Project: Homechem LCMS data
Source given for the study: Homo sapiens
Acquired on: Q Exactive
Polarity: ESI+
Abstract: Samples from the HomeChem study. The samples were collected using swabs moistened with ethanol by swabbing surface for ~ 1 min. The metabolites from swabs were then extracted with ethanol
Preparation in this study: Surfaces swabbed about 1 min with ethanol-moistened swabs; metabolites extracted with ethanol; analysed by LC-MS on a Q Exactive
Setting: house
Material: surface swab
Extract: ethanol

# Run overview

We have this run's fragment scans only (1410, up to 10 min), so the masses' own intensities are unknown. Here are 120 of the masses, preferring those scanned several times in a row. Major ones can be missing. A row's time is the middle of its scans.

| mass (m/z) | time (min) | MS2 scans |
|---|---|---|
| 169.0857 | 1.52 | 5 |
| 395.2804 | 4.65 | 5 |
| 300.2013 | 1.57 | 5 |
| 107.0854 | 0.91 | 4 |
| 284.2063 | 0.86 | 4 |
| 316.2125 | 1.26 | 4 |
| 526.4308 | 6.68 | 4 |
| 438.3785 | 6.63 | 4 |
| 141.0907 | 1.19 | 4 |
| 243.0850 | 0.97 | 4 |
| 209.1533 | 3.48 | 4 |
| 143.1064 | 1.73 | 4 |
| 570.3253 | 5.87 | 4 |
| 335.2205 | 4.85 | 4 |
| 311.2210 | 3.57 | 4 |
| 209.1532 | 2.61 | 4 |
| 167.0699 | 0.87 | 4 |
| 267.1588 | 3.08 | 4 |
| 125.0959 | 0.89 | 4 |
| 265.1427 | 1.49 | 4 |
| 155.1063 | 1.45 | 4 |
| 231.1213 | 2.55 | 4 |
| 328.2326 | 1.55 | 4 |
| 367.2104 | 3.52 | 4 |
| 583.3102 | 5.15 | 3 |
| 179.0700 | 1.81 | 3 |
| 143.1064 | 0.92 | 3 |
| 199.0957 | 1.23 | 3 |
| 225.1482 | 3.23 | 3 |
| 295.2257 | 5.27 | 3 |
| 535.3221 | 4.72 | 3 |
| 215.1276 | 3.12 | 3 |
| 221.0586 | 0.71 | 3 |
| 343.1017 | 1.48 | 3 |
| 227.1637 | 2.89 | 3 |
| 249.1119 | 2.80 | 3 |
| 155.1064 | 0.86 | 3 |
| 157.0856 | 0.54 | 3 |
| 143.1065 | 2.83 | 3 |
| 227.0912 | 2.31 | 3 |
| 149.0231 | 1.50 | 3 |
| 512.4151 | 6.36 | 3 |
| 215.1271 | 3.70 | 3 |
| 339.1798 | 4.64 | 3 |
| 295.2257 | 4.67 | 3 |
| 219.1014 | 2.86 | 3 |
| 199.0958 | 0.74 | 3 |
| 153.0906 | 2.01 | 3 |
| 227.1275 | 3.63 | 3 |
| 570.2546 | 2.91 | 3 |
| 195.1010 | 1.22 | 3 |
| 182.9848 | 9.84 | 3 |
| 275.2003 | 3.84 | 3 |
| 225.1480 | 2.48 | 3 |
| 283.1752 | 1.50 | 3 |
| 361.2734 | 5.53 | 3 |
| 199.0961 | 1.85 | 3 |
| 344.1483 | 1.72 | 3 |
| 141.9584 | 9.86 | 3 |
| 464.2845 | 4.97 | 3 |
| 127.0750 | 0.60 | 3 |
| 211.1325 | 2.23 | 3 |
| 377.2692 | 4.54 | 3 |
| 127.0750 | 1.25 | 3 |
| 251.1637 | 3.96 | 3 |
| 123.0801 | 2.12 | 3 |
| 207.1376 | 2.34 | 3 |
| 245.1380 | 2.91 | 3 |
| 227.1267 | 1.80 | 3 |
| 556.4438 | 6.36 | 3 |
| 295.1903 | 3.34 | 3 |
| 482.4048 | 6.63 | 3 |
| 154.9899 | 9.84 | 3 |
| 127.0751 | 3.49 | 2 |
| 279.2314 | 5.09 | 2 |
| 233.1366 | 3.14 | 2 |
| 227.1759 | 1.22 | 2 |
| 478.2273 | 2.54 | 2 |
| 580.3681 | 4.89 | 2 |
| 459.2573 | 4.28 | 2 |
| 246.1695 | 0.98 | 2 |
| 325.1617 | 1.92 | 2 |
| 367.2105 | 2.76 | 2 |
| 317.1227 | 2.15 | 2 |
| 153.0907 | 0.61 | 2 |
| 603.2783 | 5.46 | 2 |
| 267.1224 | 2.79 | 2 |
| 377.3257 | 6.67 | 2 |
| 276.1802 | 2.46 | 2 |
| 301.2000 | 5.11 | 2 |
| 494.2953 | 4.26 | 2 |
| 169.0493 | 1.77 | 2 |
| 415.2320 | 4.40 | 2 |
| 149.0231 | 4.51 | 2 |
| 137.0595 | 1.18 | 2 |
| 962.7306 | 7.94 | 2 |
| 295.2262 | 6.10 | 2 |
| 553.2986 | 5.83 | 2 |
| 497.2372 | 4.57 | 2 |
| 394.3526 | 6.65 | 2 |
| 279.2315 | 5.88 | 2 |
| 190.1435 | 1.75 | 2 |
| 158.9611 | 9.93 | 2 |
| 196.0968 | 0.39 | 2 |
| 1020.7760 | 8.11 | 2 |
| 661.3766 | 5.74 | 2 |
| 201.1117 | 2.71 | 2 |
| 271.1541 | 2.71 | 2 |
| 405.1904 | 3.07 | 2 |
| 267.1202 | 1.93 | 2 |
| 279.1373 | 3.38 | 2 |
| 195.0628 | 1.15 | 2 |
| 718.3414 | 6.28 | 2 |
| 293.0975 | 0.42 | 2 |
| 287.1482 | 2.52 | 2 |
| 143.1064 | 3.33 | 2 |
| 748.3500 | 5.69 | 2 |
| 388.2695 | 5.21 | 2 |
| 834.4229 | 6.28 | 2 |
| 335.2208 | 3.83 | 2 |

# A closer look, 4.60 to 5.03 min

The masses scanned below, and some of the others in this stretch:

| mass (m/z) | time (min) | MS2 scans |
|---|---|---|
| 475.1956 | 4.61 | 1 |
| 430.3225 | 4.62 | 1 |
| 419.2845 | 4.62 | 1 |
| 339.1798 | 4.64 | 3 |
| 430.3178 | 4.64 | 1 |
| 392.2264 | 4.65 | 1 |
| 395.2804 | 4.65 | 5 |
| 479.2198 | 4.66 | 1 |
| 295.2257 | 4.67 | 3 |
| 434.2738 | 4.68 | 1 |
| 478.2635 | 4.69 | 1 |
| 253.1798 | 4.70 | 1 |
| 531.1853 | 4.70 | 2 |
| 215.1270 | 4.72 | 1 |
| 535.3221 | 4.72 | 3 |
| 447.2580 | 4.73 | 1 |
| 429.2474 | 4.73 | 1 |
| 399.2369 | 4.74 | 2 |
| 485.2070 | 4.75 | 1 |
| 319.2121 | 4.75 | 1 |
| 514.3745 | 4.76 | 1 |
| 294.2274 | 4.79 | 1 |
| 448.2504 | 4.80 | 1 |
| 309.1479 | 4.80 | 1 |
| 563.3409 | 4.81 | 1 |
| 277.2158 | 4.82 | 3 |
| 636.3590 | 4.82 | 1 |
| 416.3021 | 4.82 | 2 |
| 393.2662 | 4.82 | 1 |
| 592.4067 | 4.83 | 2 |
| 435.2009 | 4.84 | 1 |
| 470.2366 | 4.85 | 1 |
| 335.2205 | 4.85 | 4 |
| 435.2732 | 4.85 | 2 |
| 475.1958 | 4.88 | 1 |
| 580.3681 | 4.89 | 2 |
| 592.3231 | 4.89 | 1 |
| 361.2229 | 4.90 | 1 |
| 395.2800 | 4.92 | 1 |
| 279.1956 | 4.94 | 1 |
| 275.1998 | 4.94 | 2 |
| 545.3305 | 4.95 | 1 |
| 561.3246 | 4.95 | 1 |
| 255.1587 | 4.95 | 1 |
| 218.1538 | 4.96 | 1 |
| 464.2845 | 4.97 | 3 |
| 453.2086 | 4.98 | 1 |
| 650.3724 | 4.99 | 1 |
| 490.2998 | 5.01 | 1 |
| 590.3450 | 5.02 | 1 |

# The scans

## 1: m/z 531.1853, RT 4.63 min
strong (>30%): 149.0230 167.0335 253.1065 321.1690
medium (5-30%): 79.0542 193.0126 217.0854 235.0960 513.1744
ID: Ion formula probably C27H31O11+. Confidence 0.81.
Annotated peaks: 513.1744 C27H29O10+ loss of H2O | 321.1690 C18H25O5+ | 253.1065 C13H17O5+ | 235.0960 C13H15O4+ | 217.0854 C13H13O3+ | 193.0126 C9H5O5+ | 167.0335 C8H7O4+ | 149.0230 C8H5O3+ | 79.0542 C6H7+

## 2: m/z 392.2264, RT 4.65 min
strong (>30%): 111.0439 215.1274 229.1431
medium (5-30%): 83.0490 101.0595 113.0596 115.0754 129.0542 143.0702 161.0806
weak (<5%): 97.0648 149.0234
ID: Likely formula C18H30O8 ([M+NH4]+, ion C18H34NO8+). Confidence 1.00.
Annotated peaks: 229.1431 C12H21O4+ | 215.1274 C11H19O4+ | 161.0806 C7H13O4+ | 149.0234 C8H5O3+ | 143.0702 C7H11O3+ | 129.0542 C6H9O3+ | 115.0754 C6H11O2+ | 113.0596 C6H9O2+ | 111.0439 C6H7O2+ | 101.0595 C5H9O2+ | 97.0648 C6H9O+ | 83.0490 C5H7O+
Structure candidates for C18H30O8 [M+NH4]+, most likely first: CC(C)(COC(=O)CCCCCC(=O)O)COC(=O)CCCCC(=O)O (in silico): 15% | not listed: 85%

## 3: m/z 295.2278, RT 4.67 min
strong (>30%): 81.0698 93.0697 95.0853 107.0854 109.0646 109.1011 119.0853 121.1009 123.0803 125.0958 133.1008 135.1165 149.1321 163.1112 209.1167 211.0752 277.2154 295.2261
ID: Likely formula C18H30O3 ([M+H]+, ion C18H31O3+). Confidence 0.95.
Annotated peaks: 295.2261 C18H31O3+ precursor | 277.2154 C18H29O2+ loss of H2O | 209.1167 C12H17O3+ loss of C6H14 | 163.1112 C11H15O+ | 149.1321 C11H17+ | 135.1165 C10H15+ | 133.1008 C10H13+ | 125.0958 C8H13O+ | 123.0803 C8H11O+ | 121.1009 C9H13+ | 119.0853 C9H11+ | 109.1011 C8H13+ | 109.0646 C7H9O+ | 107.0854 C8H11+ | 95.0853 C7H11+ | 93.0697 C7H9+ | 81.0698 C6H9+

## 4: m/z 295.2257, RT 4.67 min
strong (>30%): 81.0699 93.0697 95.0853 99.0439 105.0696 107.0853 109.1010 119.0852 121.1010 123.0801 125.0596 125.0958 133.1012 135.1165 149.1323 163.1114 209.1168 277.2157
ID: Ion formula C18H31O3+; adduct and structure open. Confidence 1.00.
Annotated peaks: 277.2157 C18H29O2+ loss of H2O | 209.1168 C12H17O3+ loss of C6H14 | 163.1114 C11H15O+ | 149.1323 C11H17+ | 135.1165 C10H15+ | 133.1012 C10H13+ | 125.0958 C8H13O+ | 125.0596 C7H9O2+ | 123.0801 C8H11O+ | 121.1010 C9H13+ | 119.0852 C9H11+ | 109.1010 C8H13+ | 107.0853 C8H11+ | 105.0696 C8H9+ | 99.0439 C5H7O2+ | 95.0853 C7H11+ | 93.0697 C7H9+ | 81.0699 C6H9+

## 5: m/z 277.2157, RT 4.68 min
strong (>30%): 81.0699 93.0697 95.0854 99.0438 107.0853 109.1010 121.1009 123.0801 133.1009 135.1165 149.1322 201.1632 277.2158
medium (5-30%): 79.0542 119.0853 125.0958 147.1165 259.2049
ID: Ion formula C18H29O2+; adduct and structure open. Confidence 1.00. Class: Prenol lipids.
Annotated peaks: 277.2158 C18H29O2+ precursor | 259.2049 C18H27O+ loss of H2O | 201.1632 C15H21+ loss of C3H8O2 | 149.1322 C11H17+ | 147.1165 C11H15+ | 135.1165 C10H15+ | 133.1009 C10H13+ | 125.0958 C8H13O+ | 123.0801 C8H11O+ | 121.1009 C9H13+ | 119.0853 C9H11+ | 109.1010 C8H13+ | 107.0853 C8H11+ | 99.0438 C5H7O2+ | 95.0854 C7H11+ | 93.0697 C7H9+ | 81.0699 C6H9+ | 79.0542 C6H7+

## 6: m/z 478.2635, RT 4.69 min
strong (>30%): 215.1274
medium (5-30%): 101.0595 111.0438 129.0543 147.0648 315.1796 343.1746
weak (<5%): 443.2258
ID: Best formula C22H36O10 as [M+NH4]+; not identified further.
Annotated peaks: 443.2258 C22H35O9+ loss of H2O + NH3 | 343.1746 C17H27O7+ | 315.1796 C16H27O6+ | 215.1274 C11H19O4+ | 147.0648 C6H11O4+ | 129.0543 C6H9O3+ | 111.0438 C6H7O2+ | 101.0595 C5H9O2+

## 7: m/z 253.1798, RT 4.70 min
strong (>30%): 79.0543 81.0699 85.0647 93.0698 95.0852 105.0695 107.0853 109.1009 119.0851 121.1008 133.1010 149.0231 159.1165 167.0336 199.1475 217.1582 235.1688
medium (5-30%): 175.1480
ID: Ion formula C15H25O3+; adduct and structure open. Confidence 1.00.
Annotated peaks: 235.1688 C15H23O2+ loss of H2O | 217.1582 C15H21O+ loss of 2 H2O | 199.1475 C15H19+ loss of 3 H2O | 175.1480 C13H19+ loss of C2H6O3 | 159.1165 C12H15+ | 133.1010 C10H13+ | 121.1008 C9H13+ | 119.0851 C9H11+ | 109.1009 C8H13+ | 107.0853 C8H11+ | 105.0695 C8H9+ | 95.0852 C7H11+ | 93.0698 C7H9+ | 85.0647 C5H9O+ | 81.0699 C6H9+ | 79.0543 C6H7+

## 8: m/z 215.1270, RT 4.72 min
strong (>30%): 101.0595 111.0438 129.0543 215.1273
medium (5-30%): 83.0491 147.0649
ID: Ion formula C11H19O4+; adduct and structure open. Confidence 1.00.
Annotated peaks: 215.1273 C11H19O4+ precursor | 147.0649 C6H11O4+ loss of C5H8 | 129.0543 C6H9O3+ loss of C5H10O | 111.0438 C6H7O2+ | 101.0595 C5H9O2+ | 83.0491 C5H7O+

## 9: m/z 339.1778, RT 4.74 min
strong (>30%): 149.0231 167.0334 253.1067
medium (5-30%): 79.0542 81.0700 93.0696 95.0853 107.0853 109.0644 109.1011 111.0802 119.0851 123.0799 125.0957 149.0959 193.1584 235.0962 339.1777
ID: Likely formula C18H26O6 ([M+H]+, ion C18H27O6+). Confidence 0.97. Class: Benzene and substituted derivatives.
Annotated peaks: 339.1777 C18H27O6+ precursor | 253.1067 C13H17O5+ loss of C5H10O | 235.0962 C13H15O4+ | 193.1584 C13H21O+ | 167.0334 C8H7O4+ | 149.0959 C10H13O+ | 149.0231 C8H5O3+ | 125.0957 C8H13O+ | 123.0799 C8H11O+ | 119.0851 C9H11+ | 111.0802 C7H11O+ | 109.1011 C8H13+ | 109.0644 C7H9O+ | 107.0853 C8H11+ | 95.0853 C7H11+ | 93.0696 C7H9+ | 81.0700 C6H9+ | 79.0542 C6H7+
Structure candidates for C18H26O6 [M+H]+, most likely first: bis(3-hydroxy-2,2-dimethylpropyl) benzene-1,4-dicarboxylate, CC(C)(CO)COC(=O)c1ccc(C(=O)OCC(C)(C)CO)cc1: 18% | bis(5-hydroxypentyl) benzene-1,4-dicarboxylate, O=C(OCCCCCO)c1ccc(C(=O)OCCCCCO)cc1: 11% | not listed: 71%

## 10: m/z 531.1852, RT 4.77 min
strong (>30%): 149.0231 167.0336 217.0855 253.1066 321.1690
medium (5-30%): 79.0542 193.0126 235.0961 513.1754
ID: Ion formula probably C27H31O11+. Confidence 0.81.
Annotated peaks: 513.1754 C27H29O10+ loss of H2O | 321.1690 C18H25O5+ | 253.1066 C13H17O5+ | 235.0961 C13H15O4+ | 217.0855 C13H13O3+ | 193.0126 C9H5O5+ | 167.0336 C8H7O4+ | 149.0231 C8H5O3+ | 79.0542 C6H7+

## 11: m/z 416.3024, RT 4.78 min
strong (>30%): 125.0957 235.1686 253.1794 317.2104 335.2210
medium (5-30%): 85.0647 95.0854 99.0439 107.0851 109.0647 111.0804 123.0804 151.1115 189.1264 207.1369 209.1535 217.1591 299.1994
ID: Small ions: 151.1115 C10H15O+, 125.0957 C8H13O+, 123.0804 C8H11O+, 111.0804 C7H11O+, 109.0647 C7H9O+, 107.0851 C8H11+, 99.0439 C5H7O2+, 95.0854 C7H11+, 85.0647 C5H9O+. No formula scored well. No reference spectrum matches.

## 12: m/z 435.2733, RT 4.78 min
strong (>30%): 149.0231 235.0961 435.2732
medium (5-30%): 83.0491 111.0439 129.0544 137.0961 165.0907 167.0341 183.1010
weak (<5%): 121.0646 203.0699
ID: Ion formula probably C25H39O6+. Confidence 0.76.
Annotated peaks: 435.2732 C25H39O6+ precursor | 235.0961 C13H15O4+ | 203.0699 C12H11O3+ | 183.1010 C10H15O3+ | 167.0341 C8H7O4+ | 165.0907 C10H13O2+ | 149.0231 C8H5O3+ | 137.0961 C9H13O+ | 129.0544 C6H9O3+ | 121.0646 C8H9O+ | 111.0439 C6H7O2+ | 83.0491 C5H7O+

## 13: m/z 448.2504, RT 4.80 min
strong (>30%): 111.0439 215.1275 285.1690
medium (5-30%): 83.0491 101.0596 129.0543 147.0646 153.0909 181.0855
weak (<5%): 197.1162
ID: Small ions: 153.0909 C9H13O2+, 129.0543 C6H9O3+, 111.0439 C6H7O2+, 101.0596 C5H9O2+, 83.0491 C5H7O+. No formula scored well. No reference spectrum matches.

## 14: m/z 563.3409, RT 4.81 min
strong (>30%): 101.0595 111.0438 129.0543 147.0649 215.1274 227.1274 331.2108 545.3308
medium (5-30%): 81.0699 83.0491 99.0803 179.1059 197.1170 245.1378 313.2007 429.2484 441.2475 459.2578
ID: Likely formula C28H50O11 ([M+H]+, ion C28H51O11+). Confidence 0.89.
Annotated peaks: 545.3308 C28H49O10+ loss of H2O | 459.2578 C23H39O9+ | 429.2484 C22H37O8+ | 331.2108 C17H31O6+ | 313.2007 C17H29O5+ | 245.1378 C12H21O5+ | 227.1274 C12H19O4+ | 215.1274 C11H19O4+ | 197.1170 C11H17O3+ | 179.1059 C11H15O2+ | 147.0649 C6H11O4+ | 129.0543 C6H9O3+ | 111.0438 C6H7O2+ | 101.0595 C5H9O2+ | 99.0803 C6H11O+ | 83.0491 C5H7O+ | 81.0699 C6H9+

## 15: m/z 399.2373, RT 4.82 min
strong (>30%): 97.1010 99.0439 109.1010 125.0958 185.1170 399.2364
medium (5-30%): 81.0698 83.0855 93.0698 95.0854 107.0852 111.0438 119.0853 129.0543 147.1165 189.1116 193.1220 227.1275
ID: Ion formula C21H35O7+; adduct and structure open. A better scan would help confirm this. Confidence 0.91.
Annotated peaks: 399.2364 C21H35O7+ precursor | 227.1275 C12H19O4+ | 193.1220 C12H17O2+ | 189.1116 C9H17O4+ | 185.1170 C10H17O3+ | 147.1165 C11H15+ | 129.0543 C6H9O3+ | 125.0958 C8H13O+ | 119.0853 C9H11+ | 111.0438 C6H7O2+ | 109.1010 C8H13+ | 107.0852 C8H11+ | 99.0439 C5H7O2+ | 97.1010 C7H13+ | 95.0854 C7H11+ | 93.0698 C7H9+ | 83.0855 C6H11+ | 81.0698 C6H9+

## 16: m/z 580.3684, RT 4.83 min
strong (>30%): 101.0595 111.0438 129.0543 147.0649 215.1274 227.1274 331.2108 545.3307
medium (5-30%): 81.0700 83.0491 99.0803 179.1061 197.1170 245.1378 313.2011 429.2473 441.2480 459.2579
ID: Comes out with scan 14, and together they fit one molecule, C28H50O11, as [M+H]+ there and [M+NH4]+ here. So this ion is probably C28H54NO11+.
Annotated peaks: 545.3307 C28H49O10+ loss of H2O + NH3 | 331.2108 C17H31O6+ | 313.2011 C17H29O5+ | 245.1378 C12H21O5+ | 227.1274 C12H19O4+ | 215.1274 C11H19O4+ | 197.1170 C11H17O3+ | 179.1061 C11H15O2+ | 147.0649 C6H11O4+ | 129.0543 C6H9O3+ | 111.0438 C6H7O2+ | 101.0595 C5H9O2+ | 99.0803 C6H11O+ | 83.0491 C5H7O+ | 81.0700 C6H9+

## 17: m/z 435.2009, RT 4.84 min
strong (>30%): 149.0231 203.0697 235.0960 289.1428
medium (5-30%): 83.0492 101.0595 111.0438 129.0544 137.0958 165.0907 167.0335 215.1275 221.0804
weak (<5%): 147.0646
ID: Ion formula probably C23H31O8+. A better scan would help confirm this. Confidence 0.73.
Annotated peaks: 289.1428 C17H21O4+ | 235.0960 C13H15O4+ | 221.0804 C12H13O4+ | 215.1275 C11H19O4+ | 203.0697 C12H11O3+ | 167.0335 C8H7O4+ | 165.0907 C10H13O2+ | 149.0231 C8H5O3+ | 147.0646 C6H11O4+ | 137.0958 C9H13O+ | 129.0544 C6H9O3+ | 111.0438 C6H7O2+ | 101.0595 C5H9O2+ | 83.0492 C5H7O+

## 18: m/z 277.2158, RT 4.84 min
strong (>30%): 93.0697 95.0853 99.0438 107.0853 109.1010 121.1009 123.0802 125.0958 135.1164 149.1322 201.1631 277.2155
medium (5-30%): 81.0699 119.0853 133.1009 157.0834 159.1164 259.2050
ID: Ion formula C18H29O2+; adduct and structure open. Confidence 1.00. Class: Prenol lipids.
Annotated peaks: 277.2155 C18H29O2+ precursor | 259.2050 C18H27O+ loss of H2O | 201.1631 C15H21+ loss of C3H8O2 | 159.1164 C12H15+ | 149.1322 C11H17+ | 135.1164 C10H15+ | 133.1009 C10H13+ | 125.0958 C8H13O+ | 123.0802 C8H11O+ | 121.1009 C9H13+ | 119.0853 C9H11+ | 109.1010 C8H13+ | 107.0853 C8H11+ | 99.0438 C5H7O2+ | 95.0853 C7H11+ | 93.0697 C7H9+ | 81.0699 C6H9+

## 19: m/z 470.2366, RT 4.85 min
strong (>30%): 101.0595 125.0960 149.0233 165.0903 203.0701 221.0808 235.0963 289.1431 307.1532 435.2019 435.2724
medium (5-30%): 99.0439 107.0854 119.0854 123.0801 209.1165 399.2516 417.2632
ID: Likely formula C23H32O9 ([M+NH4]+, ion C23H36NO9+). Confidence 0.79.
Annotated peaks: 435.2019 C23H31O8+ loss of H2O + NH3 | 307.1532 C17H23O5+ | 289.1431 C17H21O4+ | 235.0963 C13H15O4+ | 221.0808 C12H13O4+ | 209.1165 C12H17O3+ | 203.0701 C12H11O3+ | 165.0903 C10H13O2+ | 149.0233 C8H5O3+ | 125.0960 C8H13O+ | 123.0801 C8H11O+ | 119.0854 C9H11+ | 107.0854 C8H11+ | 101.0595 C5H9O2+ | 99.0439 C5H7O2+

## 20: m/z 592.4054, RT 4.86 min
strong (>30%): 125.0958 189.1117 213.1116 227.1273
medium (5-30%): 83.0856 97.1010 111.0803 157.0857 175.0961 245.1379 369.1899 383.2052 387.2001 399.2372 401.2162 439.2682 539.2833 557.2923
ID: Ion formula probably C30H58NO10+. Another ion of the same compound would help confirm this. Confidence 0.54.
Annotated peaks: 245.1379 C12H21O5+ | 227.1273 C12H19O4+ | 213.1116 C11H17O4+ | 189.1117 C9H17O4+ | 175.0961 C8H15O4+ | 157.0857 C8H13O3+ | 125.0958 C8H13O+ | 111.0803 C7H11O+ | 97.1010 C7H13+ | 83.0856 C6H11+

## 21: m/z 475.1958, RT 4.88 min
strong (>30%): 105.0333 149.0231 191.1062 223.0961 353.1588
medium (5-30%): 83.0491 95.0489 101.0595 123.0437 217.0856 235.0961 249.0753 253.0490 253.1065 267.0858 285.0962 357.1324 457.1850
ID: Ion formula probably C25H31O9+. Confidence 0.78.
Annotated peaks: 457.1850 C25H29O8+ loss of H2O | 357.1324 C20H21O6+ | 353.1588 C18H25O7+ | 285.0962 C13H17O7+ | 267.0858 C13H15O6+ | 253.1065 C13H17O5+ | 253.0490 C15H9O4+ | 249.0753 C13H13O5+ | 235.0961 C13H15O4+ | 223.0961 C12H15O4+ | 217.0856 C13H13O3+ | 191.1062 C12H15O2+ | 149.0231 C8H5O3+ | 123.0437 C7H7O2+ | 105.0333 C7H5O+ | 101.0595 C5H9O2+ | 95.0489 C6H7O+ | 83.0491 C5H7O+

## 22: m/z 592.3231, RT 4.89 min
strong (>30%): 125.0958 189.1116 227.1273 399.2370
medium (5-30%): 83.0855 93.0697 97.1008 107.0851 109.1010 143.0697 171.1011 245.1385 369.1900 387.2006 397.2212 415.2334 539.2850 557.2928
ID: Candidate ion formulas, none certain: C28H51NO10P+ 0.72; C33H47NNaO7+ 0.09. If right, neutral C28H50NO10P, [M+H]+. Under C28H51NO10P+: assigned ions: 399.2370 C21H35O7+, 397.2212 C21H33O7+, 369.1900 C19H29O7+, 245.1385 C12H21O5+, 227.1273 C12H19O4+, 189.1116 C9H17O4+, 171.1011 C9H15O3+, 143.0697 C7H11O3+, 125.0958 C8H13O+, 109.1010 C8H13+, 107.0851 C8H11+, 97.1008 C7H13+, 93.0697 C7H9+, 83.0855 C6H11+. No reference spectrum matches.

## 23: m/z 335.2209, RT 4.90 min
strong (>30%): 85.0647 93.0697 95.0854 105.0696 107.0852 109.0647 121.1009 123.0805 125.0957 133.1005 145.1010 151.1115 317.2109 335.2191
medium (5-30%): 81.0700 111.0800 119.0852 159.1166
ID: Ion formula C20H31O4+; adduct and structure open. Confidence 1.00.
Annotated peaks: 335.2191 C20H31O4+ precursor | 317.2109 C20H29O3+ loss of H2O | 159.1166 C12H15+ | 151.1115 C10H15O+ | 145.1010 C11H13+ | 133.1005 C10H13+ | 125.0957 C8H13O+ | 123.0805 C8H11O+ | 121.1009 C9H13+ | 119.0852 C9H11+ | 111.0800 C7H11O+ | 109.0647 C7H9O+ | 107.0852 C8H11+ | 105.0696 C8H9+ | 95.0854 C7H11+ | 93.0697 C7H9+ | 85.0647 C5H9O+ | 81.0700 C6H9+

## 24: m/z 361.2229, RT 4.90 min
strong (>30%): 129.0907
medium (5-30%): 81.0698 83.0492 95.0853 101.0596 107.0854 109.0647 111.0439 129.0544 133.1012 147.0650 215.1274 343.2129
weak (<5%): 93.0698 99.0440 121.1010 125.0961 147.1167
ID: Candidate ion formulas, none certain: C19H29N4O3+ 0.79. If right, neutral C19H28N4O3, [M+H]+. Under C19H29N4O3+: assigned product ions: 343.2129 C19H27N4O2+, 147.1167 C11H15+, 133.1012 C10H13+, 129.0907 C7H13O2+, 129.0544 C6H9O3+, 125.0961 C8H13O+, 121.1010 C9H13+, 111.0439 C6H7O2+, 109.0647 C7H9O+, 107.0854 C8H11+, 101.0596 C5H9O2+, 99.0440 C5H7O2+, 95.0853 C7H11+, 93.0698 C7H9+, 83.0492 C5H7O+, 81.0698 C6H9+. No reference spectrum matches.

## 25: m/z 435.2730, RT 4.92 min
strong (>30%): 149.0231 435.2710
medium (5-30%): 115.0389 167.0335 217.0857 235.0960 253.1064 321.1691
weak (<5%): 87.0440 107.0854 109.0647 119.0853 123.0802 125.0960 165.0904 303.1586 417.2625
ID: Ion formula C25H39O6+; adduct and structure open. Confidence 0.90.
Annotated peaks: 435.2710 C25H39O6+ precursor | 417.2625 C25H37O5+ loss of H2O | 321.1691 C18H25O5+ | 303.1586 C18H23O4+ | 253.1064 C13H17O5+ | 235.0960 C13H15O4+ | 217.0857 C13H13O3+ | 167.0335 C8H7O4+ | 165.0904 C10H13O2+ | 149.0231 C8H5O3+ | 125.0960 C8H13O+ | 123.0802 C8H11O+ | 119.0853 C9H11+ | 115.0389 C5H7O3+ | 109.0647 C7H9O+ | 107.0854 C8H11+ | 87.0440 C4H7O2+

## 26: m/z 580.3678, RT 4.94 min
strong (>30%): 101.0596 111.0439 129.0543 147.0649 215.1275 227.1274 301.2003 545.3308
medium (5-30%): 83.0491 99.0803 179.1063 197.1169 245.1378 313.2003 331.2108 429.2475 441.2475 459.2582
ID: Elutes with scan 14, and the two masses fit one molecule, C28H50O11, as [M+H]+ there and [M+NH4]+ here. The ion is then C28H54NO11+.
Annotated peaks: 545.3308 C28H49O10+ loss of H2O + NH3 | 331.2108 C17H31O6+ | 313.2003 C17H29O5+ | 301.2003 C16H29O5+ | 245.1378 C12H21O5+ | 227.1274 C12H19O4+ | 215.1275 C11H19O4+ | 197.1169 C11H17O3+ | 179.1063 C11H15O2+ | 147.0649 C6H11O4+ | 129.0543 C6H9O3+ | 111.0439 C6H7O2+ | 101.0596 C5H9O2+ | 99.0803 C6H11O+ | 83.0491 C5H7O+

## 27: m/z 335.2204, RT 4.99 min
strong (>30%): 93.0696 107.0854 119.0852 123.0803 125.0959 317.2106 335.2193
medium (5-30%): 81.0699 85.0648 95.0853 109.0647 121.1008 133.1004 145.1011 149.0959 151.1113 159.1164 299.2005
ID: Ion formula C20H31O4+; adduct and structure open. Confidence 1.00.
Annotated peaks: 335.2193 C20H31O4+ precursor | 317.2106 C20H29O3+ loss of H2O | 299.2005 C20H27O2+ loss of 2 H2O | 159.1164 C12H15+ | 151.1113 C10H15O+ | 149.0959 C10H13O+ | 145.1011 C11H13+ | 133.1004 C10H13+ | 125.0959 C8H13O+ | 123.0803 C8H11O+ | 121.1008 C9H13+ | 119.0852 C9H11+ | 109.0647 C7H9O+ | 107.0854 C8H11+ | 95.0853 C7H11+ | 93.0696 C7H9+ | 85.0648 C5H9O+ | 81.0699 C6H9+

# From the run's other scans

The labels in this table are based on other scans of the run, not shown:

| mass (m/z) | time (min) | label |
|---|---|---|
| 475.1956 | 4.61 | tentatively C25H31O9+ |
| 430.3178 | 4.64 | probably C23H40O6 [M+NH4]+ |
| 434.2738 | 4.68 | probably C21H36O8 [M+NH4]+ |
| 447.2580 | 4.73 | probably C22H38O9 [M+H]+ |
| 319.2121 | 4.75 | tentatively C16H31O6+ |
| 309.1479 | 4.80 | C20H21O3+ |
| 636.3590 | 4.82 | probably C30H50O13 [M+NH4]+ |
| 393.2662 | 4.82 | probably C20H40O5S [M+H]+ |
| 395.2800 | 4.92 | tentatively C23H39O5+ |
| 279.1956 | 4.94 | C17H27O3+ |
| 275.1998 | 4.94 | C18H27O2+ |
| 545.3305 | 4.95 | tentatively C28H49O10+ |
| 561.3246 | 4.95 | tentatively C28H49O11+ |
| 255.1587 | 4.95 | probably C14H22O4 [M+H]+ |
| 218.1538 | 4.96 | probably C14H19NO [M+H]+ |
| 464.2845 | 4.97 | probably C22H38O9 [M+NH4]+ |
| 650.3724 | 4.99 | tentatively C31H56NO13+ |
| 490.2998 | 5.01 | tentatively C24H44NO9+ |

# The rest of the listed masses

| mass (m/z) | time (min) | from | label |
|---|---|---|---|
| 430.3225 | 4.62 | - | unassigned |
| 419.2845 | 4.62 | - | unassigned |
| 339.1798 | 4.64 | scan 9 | probably C18H26O6 [M+H]+ |
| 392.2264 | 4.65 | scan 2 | probably C18H30O8 [M+NH4]+ |
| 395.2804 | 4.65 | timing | probably [M+H-H2O]+ of the molecule that gives 430.3178 (C23H40O6) |
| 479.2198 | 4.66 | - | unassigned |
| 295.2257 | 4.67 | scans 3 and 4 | probably C18H30O3 [M+H]+ |
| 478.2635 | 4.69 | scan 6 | probably C22H36O10 [M+NH4]+ |
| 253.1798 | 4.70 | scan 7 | C15H25O3+ |
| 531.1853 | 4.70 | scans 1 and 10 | tentatively C27H31O11+ |
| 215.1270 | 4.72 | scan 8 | C11H19O4+ |
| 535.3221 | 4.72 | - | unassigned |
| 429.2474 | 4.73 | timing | probably [M+H-H2O]+ of the molecule that gives 447.2580 (C22H38O9) |
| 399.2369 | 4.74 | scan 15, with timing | probably [M+H-H2O]+ of the molecule that gives 434.2738 (C21H36O8) |
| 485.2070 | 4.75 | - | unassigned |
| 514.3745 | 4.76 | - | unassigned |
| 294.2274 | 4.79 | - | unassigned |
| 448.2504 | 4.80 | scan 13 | unassigned |
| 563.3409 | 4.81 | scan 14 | probably C28H50O11 [M+H]+ |
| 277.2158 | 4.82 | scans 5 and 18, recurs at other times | C18H29O2+ (perhaps background, or a peak's tail) |
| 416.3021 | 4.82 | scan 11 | unassigned |
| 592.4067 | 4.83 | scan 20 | tentatively C30H58NO10+ |
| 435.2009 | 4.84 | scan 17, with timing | probably [M+H-H2O]+ of the molecule that gives 470.2366 (C23H32O9) |
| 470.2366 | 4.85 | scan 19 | probably C23H32O9 [M+NH4]+ |
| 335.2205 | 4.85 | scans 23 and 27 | C20H31O4+ |
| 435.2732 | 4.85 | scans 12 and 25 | tentatively C25H39O6+ |
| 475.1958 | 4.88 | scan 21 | tentatively C25H31O9+ |
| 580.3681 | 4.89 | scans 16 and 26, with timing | probably [M+NH4]+ of the molecule that gives 563.3409 (C28H50O11) |
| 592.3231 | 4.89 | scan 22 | unassigned |
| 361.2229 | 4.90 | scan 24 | unassigned |
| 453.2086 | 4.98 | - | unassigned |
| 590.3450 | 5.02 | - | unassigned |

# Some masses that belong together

- At 4.64 min, 2 masses probably come from one molecule, C23H40O6: 430.3178 [M+NH4]+ and 395.2804 [M+H-H2O]+.
- At 4.68 min, 2 masses probably come from one molecule, C21H36O8: 434.2738 [M+NH4]+ and 399.2369 [M+H-H2O]+.
- At 4.73 min, 2 masses probably come from one molecule, C22H38O9: 447.2580 [M+H]+ and 429.2474 [M+H-H2O]+.
- At 4.81 min, 2 masses probably come from one molecule, C28H50O11: 563.3409 [M+H]+ and 580.3681 [M+NH4]+.
- At 4.85 min, 2 masses probably come from one molecule, C23H32O9: 470.2366 [M+NH4]+ and 435.2009 [M+H-H2O]+.